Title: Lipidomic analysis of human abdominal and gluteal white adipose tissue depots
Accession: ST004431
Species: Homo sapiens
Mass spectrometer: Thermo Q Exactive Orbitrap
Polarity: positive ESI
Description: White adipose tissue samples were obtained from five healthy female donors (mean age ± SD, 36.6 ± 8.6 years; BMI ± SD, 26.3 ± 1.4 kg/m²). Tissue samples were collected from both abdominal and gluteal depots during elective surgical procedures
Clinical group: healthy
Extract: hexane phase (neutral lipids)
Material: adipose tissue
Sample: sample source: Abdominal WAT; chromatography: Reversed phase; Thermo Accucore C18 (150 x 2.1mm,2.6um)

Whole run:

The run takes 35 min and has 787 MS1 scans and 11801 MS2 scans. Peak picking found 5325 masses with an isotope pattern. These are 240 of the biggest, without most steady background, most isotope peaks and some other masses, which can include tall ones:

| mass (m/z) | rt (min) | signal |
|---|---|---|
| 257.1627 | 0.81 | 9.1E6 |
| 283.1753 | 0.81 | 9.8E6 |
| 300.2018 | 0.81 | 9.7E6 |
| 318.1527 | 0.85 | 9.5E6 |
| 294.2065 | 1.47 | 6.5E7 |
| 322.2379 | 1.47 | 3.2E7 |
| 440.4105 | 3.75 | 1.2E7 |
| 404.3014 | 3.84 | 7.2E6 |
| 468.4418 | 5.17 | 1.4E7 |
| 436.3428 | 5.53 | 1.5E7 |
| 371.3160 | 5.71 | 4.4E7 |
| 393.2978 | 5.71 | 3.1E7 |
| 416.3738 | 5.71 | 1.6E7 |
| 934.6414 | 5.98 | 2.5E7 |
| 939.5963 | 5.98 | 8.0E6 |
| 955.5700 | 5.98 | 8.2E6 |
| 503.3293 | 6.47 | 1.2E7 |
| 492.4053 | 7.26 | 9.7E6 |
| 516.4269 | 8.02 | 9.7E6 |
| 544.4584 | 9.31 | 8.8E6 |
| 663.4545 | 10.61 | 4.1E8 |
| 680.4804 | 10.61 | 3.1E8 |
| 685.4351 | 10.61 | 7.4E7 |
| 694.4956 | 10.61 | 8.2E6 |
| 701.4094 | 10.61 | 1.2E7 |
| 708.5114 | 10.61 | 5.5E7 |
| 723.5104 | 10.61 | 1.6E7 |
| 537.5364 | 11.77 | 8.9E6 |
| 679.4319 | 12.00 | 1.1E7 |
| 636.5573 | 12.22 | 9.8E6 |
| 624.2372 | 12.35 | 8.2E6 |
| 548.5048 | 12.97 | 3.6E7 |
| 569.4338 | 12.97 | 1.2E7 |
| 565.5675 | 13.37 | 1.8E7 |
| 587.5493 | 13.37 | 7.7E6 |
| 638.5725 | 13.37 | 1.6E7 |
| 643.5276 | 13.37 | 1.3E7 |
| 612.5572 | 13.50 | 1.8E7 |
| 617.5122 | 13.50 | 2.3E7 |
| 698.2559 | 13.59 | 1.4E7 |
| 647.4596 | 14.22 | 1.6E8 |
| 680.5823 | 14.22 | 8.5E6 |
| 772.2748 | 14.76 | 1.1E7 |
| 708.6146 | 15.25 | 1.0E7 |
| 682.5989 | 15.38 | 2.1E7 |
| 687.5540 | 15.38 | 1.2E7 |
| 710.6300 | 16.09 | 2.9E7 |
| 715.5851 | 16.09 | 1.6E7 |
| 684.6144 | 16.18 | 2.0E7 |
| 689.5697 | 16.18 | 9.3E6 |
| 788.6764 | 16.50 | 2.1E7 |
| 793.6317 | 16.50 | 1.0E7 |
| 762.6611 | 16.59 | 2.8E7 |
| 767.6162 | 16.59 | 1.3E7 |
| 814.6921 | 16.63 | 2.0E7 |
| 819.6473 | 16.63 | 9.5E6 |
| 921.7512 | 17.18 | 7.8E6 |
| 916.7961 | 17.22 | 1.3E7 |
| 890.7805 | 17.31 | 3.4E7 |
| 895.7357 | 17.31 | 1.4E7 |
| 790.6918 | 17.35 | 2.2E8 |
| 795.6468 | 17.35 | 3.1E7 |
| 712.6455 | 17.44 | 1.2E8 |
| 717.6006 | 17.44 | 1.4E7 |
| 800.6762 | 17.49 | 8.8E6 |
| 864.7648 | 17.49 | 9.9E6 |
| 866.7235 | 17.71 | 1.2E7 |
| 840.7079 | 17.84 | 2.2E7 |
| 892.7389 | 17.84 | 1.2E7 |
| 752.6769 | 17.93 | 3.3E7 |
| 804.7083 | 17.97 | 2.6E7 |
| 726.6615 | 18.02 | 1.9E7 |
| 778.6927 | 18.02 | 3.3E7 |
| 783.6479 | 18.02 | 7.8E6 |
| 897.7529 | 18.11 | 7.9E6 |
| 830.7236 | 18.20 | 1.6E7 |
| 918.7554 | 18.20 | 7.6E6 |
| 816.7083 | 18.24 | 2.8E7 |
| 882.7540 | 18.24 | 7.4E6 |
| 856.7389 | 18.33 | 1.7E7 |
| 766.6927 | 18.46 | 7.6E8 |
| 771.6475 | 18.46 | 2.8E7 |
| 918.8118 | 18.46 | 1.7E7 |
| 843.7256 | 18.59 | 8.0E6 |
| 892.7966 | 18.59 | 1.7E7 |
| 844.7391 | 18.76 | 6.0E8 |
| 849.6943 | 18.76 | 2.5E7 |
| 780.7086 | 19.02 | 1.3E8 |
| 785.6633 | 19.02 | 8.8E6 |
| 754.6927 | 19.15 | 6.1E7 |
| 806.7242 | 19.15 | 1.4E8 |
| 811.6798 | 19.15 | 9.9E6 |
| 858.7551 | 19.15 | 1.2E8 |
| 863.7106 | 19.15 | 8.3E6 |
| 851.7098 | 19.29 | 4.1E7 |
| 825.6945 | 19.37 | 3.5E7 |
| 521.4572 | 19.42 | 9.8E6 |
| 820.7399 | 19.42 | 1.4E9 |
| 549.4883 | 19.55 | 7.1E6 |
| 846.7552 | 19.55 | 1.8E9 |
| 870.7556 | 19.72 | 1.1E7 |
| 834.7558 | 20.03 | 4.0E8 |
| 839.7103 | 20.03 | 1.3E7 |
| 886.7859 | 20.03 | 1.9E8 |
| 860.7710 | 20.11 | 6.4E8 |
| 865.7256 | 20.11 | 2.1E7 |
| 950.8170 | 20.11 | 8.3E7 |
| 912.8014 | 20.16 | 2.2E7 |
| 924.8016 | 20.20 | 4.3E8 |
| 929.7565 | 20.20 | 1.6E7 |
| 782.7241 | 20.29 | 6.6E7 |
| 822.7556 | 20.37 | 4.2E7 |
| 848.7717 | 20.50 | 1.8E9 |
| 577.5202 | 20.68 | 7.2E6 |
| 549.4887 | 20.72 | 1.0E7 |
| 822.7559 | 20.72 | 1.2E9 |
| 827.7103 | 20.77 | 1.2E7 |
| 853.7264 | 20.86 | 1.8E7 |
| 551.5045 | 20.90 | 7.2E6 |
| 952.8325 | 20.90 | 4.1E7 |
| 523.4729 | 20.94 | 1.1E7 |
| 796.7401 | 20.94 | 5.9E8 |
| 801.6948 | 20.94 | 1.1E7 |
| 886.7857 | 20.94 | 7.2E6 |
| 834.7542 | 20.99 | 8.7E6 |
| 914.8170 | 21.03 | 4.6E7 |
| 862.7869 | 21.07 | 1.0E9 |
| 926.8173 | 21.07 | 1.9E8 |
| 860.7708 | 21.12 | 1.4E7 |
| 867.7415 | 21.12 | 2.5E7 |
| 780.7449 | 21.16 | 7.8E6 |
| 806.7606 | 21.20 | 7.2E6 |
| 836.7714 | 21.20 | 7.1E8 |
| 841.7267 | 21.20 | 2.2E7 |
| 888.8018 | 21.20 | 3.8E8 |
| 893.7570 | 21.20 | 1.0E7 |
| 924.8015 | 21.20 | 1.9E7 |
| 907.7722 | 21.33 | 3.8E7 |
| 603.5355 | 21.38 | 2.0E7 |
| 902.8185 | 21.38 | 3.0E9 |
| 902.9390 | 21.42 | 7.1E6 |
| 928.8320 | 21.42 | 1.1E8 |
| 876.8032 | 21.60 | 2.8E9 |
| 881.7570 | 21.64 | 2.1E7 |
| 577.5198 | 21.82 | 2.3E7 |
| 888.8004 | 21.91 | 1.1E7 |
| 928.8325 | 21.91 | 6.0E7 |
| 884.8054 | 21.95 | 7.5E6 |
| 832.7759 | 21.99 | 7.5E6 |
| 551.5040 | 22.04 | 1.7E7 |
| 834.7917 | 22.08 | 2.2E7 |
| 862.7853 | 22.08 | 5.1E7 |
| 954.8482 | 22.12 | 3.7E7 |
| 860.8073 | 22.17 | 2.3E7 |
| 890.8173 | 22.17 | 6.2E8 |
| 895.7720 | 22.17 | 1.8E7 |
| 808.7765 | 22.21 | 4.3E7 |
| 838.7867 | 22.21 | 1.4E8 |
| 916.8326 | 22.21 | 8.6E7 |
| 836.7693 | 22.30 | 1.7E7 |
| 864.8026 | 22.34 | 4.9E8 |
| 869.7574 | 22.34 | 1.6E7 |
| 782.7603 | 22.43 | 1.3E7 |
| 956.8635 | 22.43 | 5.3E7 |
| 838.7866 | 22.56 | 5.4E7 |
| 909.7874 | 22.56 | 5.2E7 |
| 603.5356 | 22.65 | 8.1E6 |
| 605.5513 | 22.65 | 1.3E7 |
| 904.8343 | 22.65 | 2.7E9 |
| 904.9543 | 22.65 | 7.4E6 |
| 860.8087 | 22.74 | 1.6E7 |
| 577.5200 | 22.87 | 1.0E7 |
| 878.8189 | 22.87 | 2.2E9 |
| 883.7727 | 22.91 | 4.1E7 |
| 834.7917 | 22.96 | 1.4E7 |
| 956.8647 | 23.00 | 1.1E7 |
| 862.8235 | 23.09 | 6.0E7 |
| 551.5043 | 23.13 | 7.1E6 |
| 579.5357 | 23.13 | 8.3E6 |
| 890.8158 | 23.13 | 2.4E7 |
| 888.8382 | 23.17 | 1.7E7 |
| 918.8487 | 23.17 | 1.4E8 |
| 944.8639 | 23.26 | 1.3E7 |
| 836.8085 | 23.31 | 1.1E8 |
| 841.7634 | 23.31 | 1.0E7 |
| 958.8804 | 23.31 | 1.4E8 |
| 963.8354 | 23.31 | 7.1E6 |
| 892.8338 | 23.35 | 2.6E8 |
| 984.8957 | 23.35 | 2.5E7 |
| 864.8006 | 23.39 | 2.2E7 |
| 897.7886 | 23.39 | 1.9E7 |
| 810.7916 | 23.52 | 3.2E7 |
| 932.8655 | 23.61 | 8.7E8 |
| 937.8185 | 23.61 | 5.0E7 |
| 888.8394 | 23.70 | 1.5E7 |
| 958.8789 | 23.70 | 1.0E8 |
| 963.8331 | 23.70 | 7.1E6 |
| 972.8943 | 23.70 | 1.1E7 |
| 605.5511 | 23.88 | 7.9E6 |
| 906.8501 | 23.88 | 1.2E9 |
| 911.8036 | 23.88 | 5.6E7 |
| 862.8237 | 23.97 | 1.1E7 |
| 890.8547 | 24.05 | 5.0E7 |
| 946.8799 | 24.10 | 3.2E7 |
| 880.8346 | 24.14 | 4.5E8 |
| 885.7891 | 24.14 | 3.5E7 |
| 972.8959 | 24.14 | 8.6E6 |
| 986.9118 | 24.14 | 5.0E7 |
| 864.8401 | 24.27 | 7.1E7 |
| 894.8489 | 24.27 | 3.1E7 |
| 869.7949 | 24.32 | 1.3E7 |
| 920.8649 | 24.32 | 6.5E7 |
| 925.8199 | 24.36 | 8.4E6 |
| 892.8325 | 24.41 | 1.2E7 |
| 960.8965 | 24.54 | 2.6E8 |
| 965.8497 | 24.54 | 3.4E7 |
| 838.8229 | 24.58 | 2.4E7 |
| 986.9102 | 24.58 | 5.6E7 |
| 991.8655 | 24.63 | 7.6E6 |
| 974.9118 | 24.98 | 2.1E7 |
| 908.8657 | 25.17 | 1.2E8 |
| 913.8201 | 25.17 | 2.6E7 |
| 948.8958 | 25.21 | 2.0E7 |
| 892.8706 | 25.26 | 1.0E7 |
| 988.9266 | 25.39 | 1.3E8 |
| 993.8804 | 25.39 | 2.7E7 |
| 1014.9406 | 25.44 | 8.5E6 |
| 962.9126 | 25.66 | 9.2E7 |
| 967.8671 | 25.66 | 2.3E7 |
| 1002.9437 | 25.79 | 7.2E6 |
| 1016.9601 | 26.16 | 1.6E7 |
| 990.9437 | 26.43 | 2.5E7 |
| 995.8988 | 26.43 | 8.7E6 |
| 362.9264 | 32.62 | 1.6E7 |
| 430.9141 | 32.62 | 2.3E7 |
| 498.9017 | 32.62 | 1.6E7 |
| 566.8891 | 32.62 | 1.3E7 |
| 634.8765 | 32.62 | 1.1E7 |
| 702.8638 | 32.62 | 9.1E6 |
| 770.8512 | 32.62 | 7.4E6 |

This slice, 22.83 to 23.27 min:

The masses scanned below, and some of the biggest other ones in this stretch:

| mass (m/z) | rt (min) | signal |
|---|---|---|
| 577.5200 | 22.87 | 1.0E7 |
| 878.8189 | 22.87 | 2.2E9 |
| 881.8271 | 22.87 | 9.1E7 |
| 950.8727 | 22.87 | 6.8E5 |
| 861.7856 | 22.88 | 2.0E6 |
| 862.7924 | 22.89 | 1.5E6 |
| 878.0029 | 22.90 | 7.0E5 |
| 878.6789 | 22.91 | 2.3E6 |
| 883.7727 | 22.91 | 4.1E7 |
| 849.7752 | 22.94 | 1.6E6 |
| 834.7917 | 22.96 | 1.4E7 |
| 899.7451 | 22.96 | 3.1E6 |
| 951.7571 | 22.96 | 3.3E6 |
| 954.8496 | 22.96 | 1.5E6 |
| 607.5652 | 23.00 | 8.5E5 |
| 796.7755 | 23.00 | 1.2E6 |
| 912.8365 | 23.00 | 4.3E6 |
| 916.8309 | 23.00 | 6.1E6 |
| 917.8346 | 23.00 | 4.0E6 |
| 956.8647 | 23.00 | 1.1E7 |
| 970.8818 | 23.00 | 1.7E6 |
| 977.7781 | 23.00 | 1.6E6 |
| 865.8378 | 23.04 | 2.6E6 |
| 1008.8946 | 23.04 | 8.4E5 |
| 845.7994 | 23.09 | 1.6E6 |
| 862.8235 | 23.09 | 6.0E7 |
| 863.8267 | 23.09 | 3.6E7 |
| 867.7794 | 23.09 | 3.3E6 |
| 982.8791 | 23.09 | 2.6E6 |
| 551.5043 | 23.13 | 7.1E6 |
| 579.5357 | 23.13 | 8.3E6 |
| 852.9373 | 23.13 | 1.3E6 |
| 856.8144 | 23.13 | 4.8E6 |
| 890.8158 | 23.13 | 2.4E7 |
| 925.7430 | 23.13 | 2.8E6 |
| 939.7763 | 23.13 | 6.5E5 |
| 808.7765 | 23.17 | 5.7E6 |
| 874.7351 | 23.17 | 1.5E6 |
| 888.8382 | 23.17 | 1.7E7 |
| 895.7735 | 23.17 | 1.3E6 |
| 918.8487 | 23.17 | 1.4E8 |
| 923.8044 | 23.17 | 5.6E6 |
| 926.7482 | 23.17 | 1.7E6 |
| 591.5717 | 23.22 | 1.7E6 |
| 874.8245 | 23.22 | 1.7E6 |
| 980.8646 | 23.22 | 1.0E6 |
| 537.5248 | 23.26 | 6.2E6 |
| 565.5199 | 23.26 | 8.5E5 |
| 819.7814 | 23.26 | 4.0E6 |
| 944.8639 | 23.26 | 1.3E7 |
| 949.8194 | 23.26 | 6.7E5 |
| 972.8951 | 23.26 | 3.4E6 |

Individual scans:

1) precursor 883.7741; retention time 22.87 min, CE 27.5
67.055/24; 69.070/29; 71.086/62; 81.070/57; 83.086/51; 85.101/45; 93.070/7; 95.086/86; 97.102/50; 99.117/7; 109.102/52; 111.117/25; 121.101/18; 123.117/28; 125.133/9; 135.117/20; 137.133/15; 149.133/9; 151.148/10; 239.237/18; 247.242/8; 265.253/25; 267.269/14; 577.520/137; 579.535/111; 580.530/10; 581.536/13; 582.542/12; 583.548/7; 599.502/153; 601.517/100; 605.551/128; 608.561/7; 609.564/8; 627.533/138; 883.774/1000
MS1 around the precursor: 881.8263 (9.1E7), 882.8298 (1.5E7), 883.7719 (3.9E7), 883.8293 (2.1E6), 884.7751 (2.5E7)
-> Composition C55H104NaO6+; not identified further.
Annotated peaks:
  67.055: C5H7+
  69.070: C5H9+
  71.086: C5H11+
  81.070: C6H9+
  83.086: C6H11+
  85.101: C6H13+
  93.070: C7H9+
  95.086: C7H11+
  97.102: C7H13+
  99.117: C7H15+
  109.102: C8H13+
  111.117: C8H15+
  125.133: C9H17+
  137.133: C10H17+
  149.133: C11H17+
  151.148: C11H19+
  247.242: C18H31+
  267.269: C18H35O+
  583.548: C40H71O2+
  627.533: C39H72NaO4+
  883.774: C55H104NaO6+ (precursor)

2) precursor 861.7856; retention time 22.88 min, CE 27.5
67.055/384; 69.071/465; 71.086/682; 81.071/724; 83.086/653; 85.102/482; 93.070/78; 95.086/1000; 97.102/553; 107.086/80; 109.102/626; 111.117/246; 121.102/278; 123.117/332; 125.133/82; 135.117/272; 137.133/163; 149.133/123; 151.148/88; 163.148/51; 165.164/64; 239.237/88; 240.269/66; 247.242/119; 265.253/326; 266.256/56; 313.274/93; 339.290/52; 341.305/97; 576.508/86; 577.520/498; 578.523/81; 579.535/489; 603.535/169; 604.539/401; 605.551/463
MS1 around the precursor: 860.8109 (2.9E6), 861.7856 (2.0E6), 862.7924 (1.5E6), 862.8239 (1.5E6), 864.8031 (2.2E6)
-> Fragments with one fitting formula: 165.164 C12H21+, 163.148 C12H19+, 151.148 C11H19+, 149.133 C11H17+, 137.133 C10H17+, 125.133 C9H17+, 111.117 C8H15+, 109.102 C8H13+, 107.086 C8H11+, 97.102 C7H13+, 95.086 C7H11+, 93.070 C7H9+, 85.102 C6H13+, 83.086 C6H11+, 81.071 C6H9+, 71.086 C5H11+, 69.071 C5H9+, 67.055 C5H7+.

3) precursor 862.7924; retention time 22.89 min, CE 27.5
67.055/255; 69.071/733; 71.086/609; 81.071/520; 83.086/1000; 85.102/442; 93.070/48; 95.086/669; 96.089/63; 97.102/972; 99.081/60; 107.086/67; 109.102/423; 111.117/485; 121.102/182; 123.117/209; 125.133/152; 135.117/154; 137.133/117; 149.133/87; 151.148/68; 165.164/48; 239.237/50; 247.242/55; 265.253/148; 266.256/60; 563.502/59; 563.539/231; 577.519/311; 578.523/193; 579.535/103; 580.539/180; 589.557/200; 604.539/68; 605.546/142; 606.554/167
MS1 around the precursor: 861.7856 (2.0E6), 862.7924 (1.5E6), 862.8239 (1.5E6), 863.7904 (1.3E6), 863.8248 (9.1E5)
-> Best ion formula, uncertain: C55H105O6+. The spectrum may be mixed.

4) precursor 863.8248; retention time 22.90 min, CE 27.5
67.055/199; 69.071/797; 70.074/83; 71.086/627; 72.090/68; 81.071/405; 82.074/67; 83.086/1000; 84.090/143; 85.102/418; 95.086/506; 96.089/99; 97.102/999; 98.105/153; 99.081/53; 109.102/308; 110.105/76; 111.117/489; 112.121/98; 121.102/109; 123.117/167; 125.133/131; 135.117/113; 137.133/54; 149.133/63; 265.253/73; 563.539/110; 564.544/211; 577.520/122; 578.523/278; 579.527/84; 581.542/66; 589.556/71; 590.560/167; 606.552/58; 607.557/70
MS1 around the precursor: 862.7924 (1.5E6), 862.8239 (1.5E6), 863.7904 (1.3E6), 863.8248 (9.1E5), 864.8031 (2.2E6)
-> Best ion formula, uncertain: C55H108NO5+. The spectrum may be mixed.

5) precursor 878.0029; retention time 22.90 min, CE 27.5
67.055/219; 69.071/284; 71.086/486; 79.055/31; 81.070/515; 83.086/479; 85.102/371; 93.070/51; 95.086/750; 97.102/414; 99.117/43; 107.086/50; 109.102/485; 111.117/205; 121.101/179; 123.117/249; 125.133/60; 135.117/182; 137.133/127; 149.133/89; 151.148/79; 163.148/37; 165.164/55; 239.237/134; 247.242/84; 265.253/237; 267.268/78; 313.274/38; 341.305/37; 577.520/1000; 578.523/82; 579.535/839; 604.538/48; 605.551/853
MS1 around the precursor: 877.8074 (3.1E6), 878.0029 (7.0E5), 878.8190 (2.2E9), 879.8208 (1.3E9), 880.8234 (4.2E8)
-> Fragments with one fitting formula: 137.133 C10H17+, 125.133 C9H17+, 111.117 C8H15+, 109.102 C8H13+, 97.102 C7H13+, 95.086 C7H11+, 93.070 C7H9+, 85.102 C6H13+, 83.086 C6H11+, 81.070 C6H9+, 71.086 C5H11+, 69.071 C5H9+, 67.055 C5H7+. The spectrum may be mixed.

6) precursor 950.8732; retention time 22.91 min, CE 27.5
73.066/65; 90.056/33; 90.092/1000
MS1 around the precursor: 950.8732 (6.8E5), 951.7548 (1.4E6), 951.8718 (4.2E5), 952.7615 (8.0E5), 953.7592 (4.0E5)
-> Fragments with one fitting formula: 90.092 C4H12NO+, 73.066 C4H9O+.

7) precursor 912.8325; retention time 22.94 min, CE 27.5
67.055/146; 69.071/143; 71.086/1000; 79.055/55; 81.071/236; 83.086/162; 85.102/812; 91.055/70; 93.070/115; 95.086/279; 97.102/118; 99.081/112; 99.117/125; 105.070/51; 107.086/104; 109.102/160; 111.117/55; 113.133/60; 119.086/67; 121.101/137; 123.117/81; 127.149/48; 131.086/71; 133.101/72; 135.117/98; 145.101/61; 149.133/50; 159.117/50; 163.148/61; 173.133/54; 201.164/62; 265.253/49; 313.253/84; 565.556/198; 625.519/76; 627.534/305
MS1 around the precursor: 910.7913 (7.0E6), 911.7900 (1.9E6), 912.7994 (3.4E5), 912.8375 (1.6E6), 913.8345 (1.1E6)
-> Fragments with one fitting formula: 163.148 C12H19+, 159.117 C12H15+, 145.101 C11H13+, 133.101 C10H13+, 131.086 C10H11+, 119.086 C9H11+, 113.133 C8H17+, 111.117 C8H15+, 109.102 C8H13+, 107.086 C8H11+, 105.070 C8H9+, 99.117 C7H15+, 99.081 C6H11O+, 97.102 C7H13+, 95.086 C7H11+, 93.070 C7H9+, 91.055 C7H7+, 85.102 C6H13+, 83.086 C6H11+, 81.071 C6H9+, 79.055 C6H7+, 71.086 C5H11+, 69.071 C5H9+, 67.055 C5H7+.

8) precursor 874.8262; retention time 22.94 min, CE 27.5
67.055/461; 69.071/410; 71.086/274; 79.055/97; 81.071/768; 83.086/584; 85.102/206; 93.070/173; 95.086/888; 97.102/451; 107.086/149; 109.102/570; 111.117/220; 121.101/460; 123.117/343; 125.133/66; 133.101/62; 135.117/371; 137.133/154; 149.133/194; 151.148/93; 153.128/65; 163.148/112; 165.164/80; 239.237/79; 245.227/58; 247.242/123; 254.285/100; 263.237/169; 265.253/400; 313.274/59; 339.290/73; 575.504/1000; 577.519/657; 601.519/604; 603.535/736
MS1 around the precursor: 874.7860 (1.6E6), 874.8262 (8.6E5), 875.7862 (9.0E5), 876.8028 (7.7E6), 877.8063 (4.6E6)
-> Fragments with one fitting formula: 165.164 C12H21+, 163.148 C12H19+, 151.148 C11H19+, 149.133 C11H17+, 137.133 C10H17+, 133.101 C10H13+, 125.133 C9H17+, 111.117 C8H15+, 109.102 C8H13+, 107.086 C8H11+, 97.102 C7H13+, 95.086 C7H11+, 93.070 C7H9+, 85.102 C6H13+, 83.086 C6H11+, 81.071 C6H9+, 79.055 C6H7+, 71.086 C5H11+, 69.071 C5H9+, 67.055 C5H7+. The spectrum may be mixed.

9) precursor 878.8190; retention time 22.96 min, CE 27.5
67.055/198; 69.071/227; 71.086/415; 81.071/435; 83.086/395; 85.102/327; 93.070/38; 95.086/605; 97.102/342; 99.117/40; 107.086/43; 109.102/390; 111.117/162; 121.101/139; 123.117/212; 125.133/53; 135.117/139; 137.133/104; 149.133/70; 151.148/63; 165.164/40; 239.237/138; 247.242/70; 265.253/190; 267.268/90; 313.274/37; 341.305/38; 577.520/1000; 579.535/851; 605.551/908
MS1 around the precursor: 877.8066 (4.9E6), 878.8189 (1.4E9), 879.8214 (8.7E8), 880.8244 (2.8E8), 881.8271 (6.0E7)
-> Appears at about the same time as scan 1, and together they fit one molecule, C55H104O6, as [M+Na]+ there and [M+NH4]+ here. [M+NH4]+ of TG 52:1, C55H104O6 (rule-based lipid annotation). Sum composition; the individual chains are not resolved.
Annotated peaks:
  67.055: C5H7+
  69.071: C5H9+
  71.086: C5H11+
  81.071: C6H9+
  83.086: C6H11+
  85.102: C6H13+
  95.086: C7H11+
  97.102: C7H13+
  107.086: C8H11+
  109.102: C8H13+
  111.117: C8H15+
  125.133: C9H17+
  137.133: C10H17+
  149.133: C11H17+
  151.148: C11H19+
  165.164: C12H21+
  247.242: C18H31+
  577.520: C37H69O4+
  579.535: C37H71O4+
  605.551: C39H73O4+

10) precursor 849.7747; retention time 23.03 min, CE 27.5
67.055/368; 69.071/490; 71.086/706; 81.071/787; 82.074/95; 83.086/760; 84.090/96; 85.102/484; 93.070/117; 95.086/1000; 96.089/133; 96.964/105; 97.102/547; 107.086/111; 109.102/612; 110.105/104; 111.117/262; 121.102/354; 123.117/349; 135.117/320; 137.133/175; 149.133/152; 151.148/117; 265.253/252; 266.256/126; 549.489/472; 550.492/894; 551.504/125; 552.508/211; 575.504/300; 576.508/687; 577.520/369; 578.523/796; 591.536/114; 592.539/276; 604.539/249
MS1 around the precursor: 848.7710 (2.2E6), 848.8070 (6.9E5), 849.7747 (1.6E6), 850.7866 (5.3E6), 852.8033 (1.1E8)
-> Best ion formula, uncertain: C53H102NO6+.

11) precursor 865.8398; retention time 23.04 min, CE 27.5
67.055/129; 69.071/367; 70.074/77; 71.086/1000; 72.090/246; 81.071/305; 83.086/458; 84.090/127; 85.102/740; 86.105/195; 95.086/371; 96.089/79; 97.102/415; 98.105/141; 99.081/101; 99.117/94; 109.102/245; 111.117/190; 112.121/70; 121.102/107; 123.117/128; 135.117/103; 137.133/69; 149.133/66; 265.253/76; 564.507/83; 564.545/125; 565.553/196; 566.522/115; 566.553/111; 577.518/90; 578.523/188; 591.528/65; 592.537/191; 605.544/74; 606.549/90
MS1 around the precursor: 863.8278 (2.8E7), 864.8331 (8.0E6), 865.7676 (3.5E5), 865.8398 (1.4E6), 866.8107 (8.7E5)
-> Fragments with one fitting formula: 149.133 C11H17+, 137.133 C10H17+, 111.117 C8H15+, 109.102 C8H13+, 99.117 C7H15+, 99.081 C6H11O+, 97.102 C7H13+, 95.086 C7H11+, 85.102 C6H13+, 83.086 C6H11+, 81.071 C6H9+, 71.086 C5H11+, 69.071 C5H9+, 67.055 C5H7+.

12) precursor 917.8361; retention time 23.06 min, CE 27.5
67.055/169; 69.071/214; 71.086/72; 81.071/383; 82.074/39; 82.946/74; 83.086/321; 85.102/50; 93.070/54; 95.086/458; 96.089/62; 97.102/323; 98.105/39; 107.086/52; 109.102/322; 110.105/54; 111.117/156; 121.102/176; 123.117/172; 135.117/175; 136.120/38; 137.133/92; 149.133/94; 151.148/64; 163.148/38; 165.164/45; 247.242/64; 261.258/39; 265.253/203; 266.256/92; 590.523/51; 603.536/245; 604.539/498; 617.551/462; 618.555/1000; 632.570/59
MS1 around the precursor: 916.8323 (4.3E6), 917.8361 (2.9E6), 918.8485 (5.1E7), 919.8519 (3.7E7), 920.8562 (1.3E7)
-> Composition C58H110NO6+; not identified further. Likely class: Glycerolipids. The selected precursor is its M+1 isotope peak.

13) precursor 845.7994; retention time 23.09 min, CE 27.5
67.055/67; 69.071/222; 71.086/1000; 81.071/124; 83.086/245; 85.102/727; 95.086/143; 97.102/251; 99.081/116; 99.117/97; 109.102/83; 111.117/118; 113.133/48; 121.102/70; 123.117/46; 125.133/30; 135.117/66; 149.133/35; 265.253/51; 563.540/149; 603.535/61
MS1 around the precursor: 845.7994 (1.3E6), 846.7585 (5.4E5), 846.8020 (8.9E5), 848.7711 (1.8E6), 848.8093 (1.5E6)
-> Best ion formula, uncertain: C55H105O5+.
Annotated peaks:
  67.055: C5H7+
  69.071: C5H9+
  71.086: C5H11+
  81.071: C6H9+
  83.086: C6H11+
  85.102: C6H13+
  95.086: C7H11+
  97.102: C7H13+
  99.081: C6H11O+
  99.117: C7H15+
  109.102: C8H13+
  111.117: C8H15+
  113.133: C8H17+
  563.540: C37H71O3+
  603.535: C39H71O4+

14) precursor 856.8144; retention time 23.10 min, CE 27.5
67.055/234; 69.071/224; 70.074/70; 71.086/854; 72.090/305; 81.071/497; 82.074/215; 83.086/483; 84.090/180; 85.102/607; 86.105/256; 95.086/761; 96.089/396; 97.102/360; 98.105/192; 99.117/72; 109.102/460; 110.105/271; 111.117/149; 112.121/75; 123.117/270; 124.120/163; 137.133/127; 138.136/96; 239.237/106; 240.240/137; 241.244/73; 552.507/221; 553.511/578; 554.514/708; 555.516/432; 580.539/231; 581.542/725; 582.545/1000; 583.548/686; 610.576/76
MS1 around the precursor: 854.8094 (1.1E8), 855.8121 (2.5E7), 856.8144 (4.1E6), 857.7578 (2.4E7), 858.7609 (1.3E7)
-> Fragments with one fitting formula: 137.133 C10H17+, 111.117 C8H15+, 109.102 C8H13+, 99.117 C7H15+, 97.102 C7H13+, 95.086 C7H11+, 85.102 C6H13+, 83.086 C6H11+, 81.071 C6H9+, 71.086 C5H11+, 69.071 C5H9+, 67.055 C5H7+.

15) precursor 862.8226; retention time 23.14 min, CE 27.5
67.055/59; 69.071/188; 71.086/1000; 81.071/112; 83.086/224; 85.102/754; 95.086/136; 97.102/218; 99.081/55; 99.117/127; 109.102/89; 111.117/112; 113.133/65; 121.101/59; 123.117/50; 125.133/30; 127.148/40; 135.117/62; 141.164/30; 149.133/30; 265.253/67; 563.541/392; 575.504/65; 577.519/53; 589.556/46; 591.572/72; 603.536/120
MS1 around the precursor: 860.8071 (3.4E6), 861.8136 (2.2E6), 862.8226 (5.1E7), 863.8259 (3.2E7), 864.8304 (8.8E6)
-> Comes out with scan 13, and together they fit one molecule, C55H104O5, as [M+H]+ there and [M+NH4]+ here. So this ion is probably C55H108NO5+.
Annotated peaks:
  67.055: C5H7+
  69.071: C5H9+
  71.086: C5H11+
  81.071: C6H9+
  83.086: C6H11+
  85.102: C6H13+
  95.086: C7H11+
  97.102: C7H13+
  99.081: C6H11O+
  99.117: C7H15+
  109.102: C8H13+
  111.117: C8H15+
  113.133: C8H17+
  127.148: C9H19+
  563.541: C37H71O3+
  589.556: C39H73O3+

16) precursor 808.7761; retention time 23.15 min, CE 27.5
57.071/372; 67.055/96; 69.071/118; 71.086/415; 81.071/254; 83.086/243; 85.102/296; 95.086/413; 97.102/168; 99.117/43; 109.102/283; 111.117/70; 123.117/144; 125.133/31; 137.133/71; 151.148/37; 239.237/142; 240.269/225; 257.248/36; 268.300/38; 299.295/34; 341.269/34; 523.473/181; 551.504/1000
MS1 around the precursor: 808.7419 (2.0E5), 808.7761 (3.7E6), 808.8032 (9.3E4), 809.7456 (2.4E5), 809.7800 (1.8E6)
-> Best ion formula, uncertain: C51H102NO5+.
Annotated peaks:
  57.071: C4H9+
  67.055: C5H7+
  69.071: C5H9+
  71.086: C5H11+
  81.071: C6H9+
  83.086: C6H11+
  85.102: C6H13+
  95.086: C7H11+
  97.102: C7H13+
  99.117: C7H15+
  109.102: C8H13+
  111.117: C8H15+
  137.133: C10H17+
  239.237: C16H31O+
  240.269: C16H34N+
  523.473: C33H63O4+
  551.504: C35H67O4+

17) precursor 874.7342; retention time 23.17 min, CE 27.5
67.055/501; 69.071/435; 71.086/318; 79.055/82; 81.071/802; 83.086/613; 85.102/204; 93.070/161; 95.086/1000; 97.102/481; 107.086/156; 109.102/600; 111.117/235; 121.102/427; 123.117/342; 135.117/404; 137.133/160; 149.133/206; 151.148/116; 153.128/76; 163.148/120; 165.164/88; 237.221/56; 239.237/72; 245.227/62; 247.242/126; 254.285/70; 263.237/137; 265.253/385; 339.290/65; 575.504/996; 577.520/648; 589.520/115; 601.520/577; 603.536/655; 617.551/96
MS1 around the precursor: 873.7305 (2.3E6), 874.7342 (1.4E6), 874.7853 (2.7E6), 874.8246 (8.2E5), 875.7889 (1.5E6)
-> Fragments with one fitting formula: 165.164 C12H21+, 163.148 C12H19+, 151.148 C11H19+, 149.133 C11H17+, 137.133 C10H17+, 111.117 C8H15+, 109.102 C8H13+, 107.086 C8H11+, 97.102 C7H13+, 95.086 C7H11+, 93.070 C7H9+, 85.102 C6H13+, 83.086 C6H11+, 81.071 C6H9+, 79.055 C6H7+, 71.086 C5H11+, 69.071 C5H9+, 67.055 C5H7+. The spectrum may be mixed.

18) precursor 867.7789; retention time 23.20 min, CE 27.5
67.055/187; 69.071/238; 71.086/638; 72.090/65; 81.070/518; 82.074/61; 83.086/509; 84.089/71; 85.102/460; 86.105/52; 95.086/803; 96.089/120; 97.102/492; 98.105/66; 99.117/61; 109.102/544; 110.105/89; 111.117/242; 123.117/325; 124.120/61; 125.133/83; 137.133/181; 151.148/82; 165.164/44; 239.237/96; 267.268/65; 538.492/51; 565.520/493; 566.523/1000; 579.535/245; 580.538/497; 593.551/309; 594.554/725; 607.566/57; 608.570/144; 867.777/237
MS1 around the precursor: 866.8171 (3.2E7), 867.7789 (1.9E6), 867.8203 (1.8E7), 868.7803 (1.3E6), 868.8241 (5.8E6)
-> Appears at about the same time as scan 13, and together they fit one molecule, C55H104O5, as [M+H]+ there and [M+Na]+ here. So this ion is probably C55H104NaO5+.
Annotated peaks:
  67.055: C5H7+
  69.071: C5H9+
  71.086: C5H11+
  81.070: C6H9+
  83.086: C6H11+
  85.102: C6H13+
  95.086: C7H11+
  97.102: C7H13+
  99.117: C7H15+
  109.102: C8H13+
  111.117: C8H15+
  125.133: C9H17+
  137.133: C10H17+
  151.148: C11H19+
  165.164: C12H21+
  565.520: C34H70NaO4+
  579.535: C35H72NaO4+
  593.551: C36H74NaO4+
  607.566: C37H76NaO4+
  867.777: C55H104NaO5+ (precursor)

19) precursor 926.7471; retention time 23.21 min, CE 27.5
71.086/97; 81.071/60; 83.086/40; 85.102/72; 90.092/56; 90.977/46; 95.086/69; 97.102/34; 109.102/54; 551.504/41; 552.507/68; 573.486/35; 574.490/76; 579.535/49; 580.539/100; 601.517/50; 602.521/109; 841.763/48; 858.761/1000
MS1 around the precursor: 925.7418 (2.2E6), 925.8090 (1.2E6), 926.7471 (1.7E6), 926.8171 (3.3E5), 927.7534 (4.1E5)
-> Fragments with one fitting formula: 109.102 C8H13+, 95.086 C7H11+, 90.092 C4H12NO+, 85.102 C6H13+, 81.071 C6H9+, 71.086 C5H11+.

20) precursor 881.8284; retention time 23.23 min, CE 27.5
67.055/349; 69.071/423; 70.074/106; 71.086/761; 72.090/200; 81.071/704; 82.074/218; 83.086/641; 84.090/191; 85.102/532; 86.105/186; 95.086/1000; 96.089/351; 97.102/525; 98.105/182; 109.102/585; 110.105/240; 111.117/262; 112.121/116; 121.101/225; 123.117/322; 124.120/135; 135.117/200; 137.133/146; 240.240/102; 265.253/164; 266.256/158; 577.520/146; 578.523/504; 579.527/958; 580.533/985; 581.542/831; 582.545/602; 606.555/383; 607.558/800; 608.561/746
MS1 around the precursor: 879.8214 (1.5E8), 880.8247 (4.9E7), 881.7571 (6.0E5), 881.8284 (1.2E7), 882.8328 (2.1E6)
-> Best ion formula, uncertain: C54H109N2O6+. Another ion of the same compound would help confirm this.
Annotated peaks:
  67.055: C5H7+
  69.071: C5H9+
  71.086: C5H11+
  81.071: C6H9+
  83.086: C6H11+
  85.102: C6H13+
  95.086: C7H11+
  97.102: C7H13+
  109.102: C8H13+
  111.117: C8H15+
  137.133: C10H17+
  265.253: C18H33O+
  577.520: C32H69N2O6+
  580.533: C36H70NO4+

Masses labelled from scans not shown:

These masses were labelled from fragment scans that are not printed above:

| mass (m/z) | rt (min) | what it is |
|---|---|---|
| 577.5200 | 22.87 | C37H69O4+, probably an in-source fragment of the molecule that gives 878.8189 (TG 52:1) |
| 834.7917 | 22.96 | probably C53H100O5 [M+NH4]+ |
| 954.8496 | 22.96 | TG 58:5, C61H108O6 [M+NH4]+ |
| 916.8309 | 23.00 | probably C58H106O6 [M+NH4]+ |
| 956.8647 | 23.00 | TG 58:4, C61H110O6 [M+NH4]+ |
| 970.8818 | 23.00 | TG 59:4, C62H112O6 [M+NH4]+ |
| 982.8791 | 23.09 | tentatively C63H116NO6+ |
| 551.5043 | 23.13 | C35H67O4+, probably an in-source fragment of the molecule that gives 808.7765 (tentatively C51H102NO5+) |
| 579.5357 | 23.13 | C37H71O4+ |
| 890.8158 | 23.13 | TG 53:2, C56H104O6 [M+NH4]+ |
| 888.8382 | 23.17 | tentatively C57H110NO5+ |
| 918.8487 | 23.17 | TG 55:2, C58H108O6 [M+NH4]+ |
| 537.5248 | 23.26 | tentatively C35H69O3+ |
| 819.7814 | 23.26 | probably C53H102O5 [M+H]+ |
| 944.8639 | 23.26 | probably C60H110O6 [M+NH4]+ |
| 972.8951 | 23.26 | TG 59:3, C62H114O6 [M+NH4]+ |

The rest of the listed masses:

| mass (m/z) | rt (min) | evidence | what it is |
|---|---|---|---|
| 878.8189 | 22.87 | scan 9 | TG 52:1, C55H104O6 [M+NH4]+ |
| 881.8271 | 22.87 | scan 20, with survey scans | probably an isotope peak of 878.8189, and not the ion that its scan alone suggests |
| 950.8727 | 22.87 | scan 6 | no label |
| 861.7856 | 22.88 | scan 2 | no label |
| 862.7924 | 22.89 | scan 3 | perhaps an isotope peak of C55H105O6+ |
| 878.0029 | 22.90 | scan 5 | no label |
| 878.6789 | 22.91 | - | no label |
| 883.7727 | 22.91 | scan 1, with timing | probably [M+Na]+ of the molecule that gives 878.8189 (TG 52:1) |
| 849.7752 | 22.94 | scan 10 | perhaps an isotope peak of C53H102NO6+ |
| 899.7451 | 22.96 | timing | probably [M+K]+ of the molecule that gives 878.8189 (TG 52:1) |
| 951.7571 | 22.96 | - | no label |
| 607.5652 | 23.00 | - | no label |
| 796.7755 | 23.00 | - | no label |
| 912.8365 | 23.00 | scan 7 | no label |
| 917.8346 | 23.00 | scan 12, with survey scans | probably an isotope peak of 916.8309 |
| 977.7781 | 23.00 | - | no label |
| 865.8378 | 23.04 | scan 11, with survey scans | probably an isotope peak of 862.8235 |
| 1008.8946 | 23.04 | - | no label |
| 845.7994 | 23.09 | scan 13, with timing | probably [M+H]+ of the molecule that gives 862.8235 (tentatively C55H104O5) |
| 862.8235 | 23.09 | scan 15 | tentatively C55H108NO5+, which with 845.7994 and 867.7794 fits [M+NH4]+ of C55H104O5 |
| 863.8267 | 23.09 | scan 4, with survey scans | probably an isotope peak of 862.8235 |
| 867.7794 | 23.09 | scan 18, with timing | probably [M+Na]+ of the molecule that gives 862.8235 (tentatively C55H104O5) |
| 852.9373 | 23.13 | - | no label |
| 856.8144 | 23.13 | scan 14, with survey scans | probably an isotope peak of 852.8032 |
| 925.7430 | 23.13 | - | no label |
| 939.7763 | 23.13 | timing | probably [M+K]+ of the molecule that gives 918.8487 (TG 55:2) |
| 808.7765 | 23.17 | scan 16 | tentatively C51H102NO5+ |
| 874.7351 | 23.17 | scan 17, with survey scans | probably an isotope peak of 873.7310 |
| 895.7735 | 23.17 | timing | probably [M+Na]+ of the molecule that gives 890.8158 (TG 53:2) |
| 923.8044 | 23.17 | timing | probably [M+Na]+ of the molecule that gives 918.8487 (TG 55:2) |
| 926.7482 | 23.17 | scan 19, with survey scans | probably an isotope peak of 925.7430 |
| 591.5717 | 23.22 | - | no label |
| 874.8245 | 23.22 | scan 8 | no label |
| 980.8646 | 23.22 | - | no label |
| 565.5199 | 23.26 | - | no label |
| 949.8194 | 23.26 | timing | probably [M+Na]+ of the molecule that gives 944.8639 (C60H110O6) |

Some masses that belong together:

- At 22.87 min, 4 masses probably come from one molecule, TG 52:1 (C55H104O6): 878.8189 [M+NH4]+, 883.7727 [M+Na]+, 899.7451 [M+K]+ and 577.5200 fragment.
- At 23.09 min, 3 masses probably come from one molecule, C55H104O5: 862.8235 [M+NH4]+, 845.7994 [M+H]+ and 867.7794 [M+Na]+.
- At 23.13 min, 2 masses probably come from one molecule, TG 53:2 (C56H104O6): 890.8158 [M+NH4]+ and 895.7735 [M+Na]+.
- At 23.17 min, 3 masses probably come from one molecule, TG 55:2 (C58H108O6): 918.8487 [M+NH4]+, 923.8044 [M+Na]+ and 939.7763 [M+K]+.
- At 23.26 min, 2 masses probably come from one molecule, C60H110O6: 944.8639 [M+NH4]+ and 949.8194 [M+Na]+.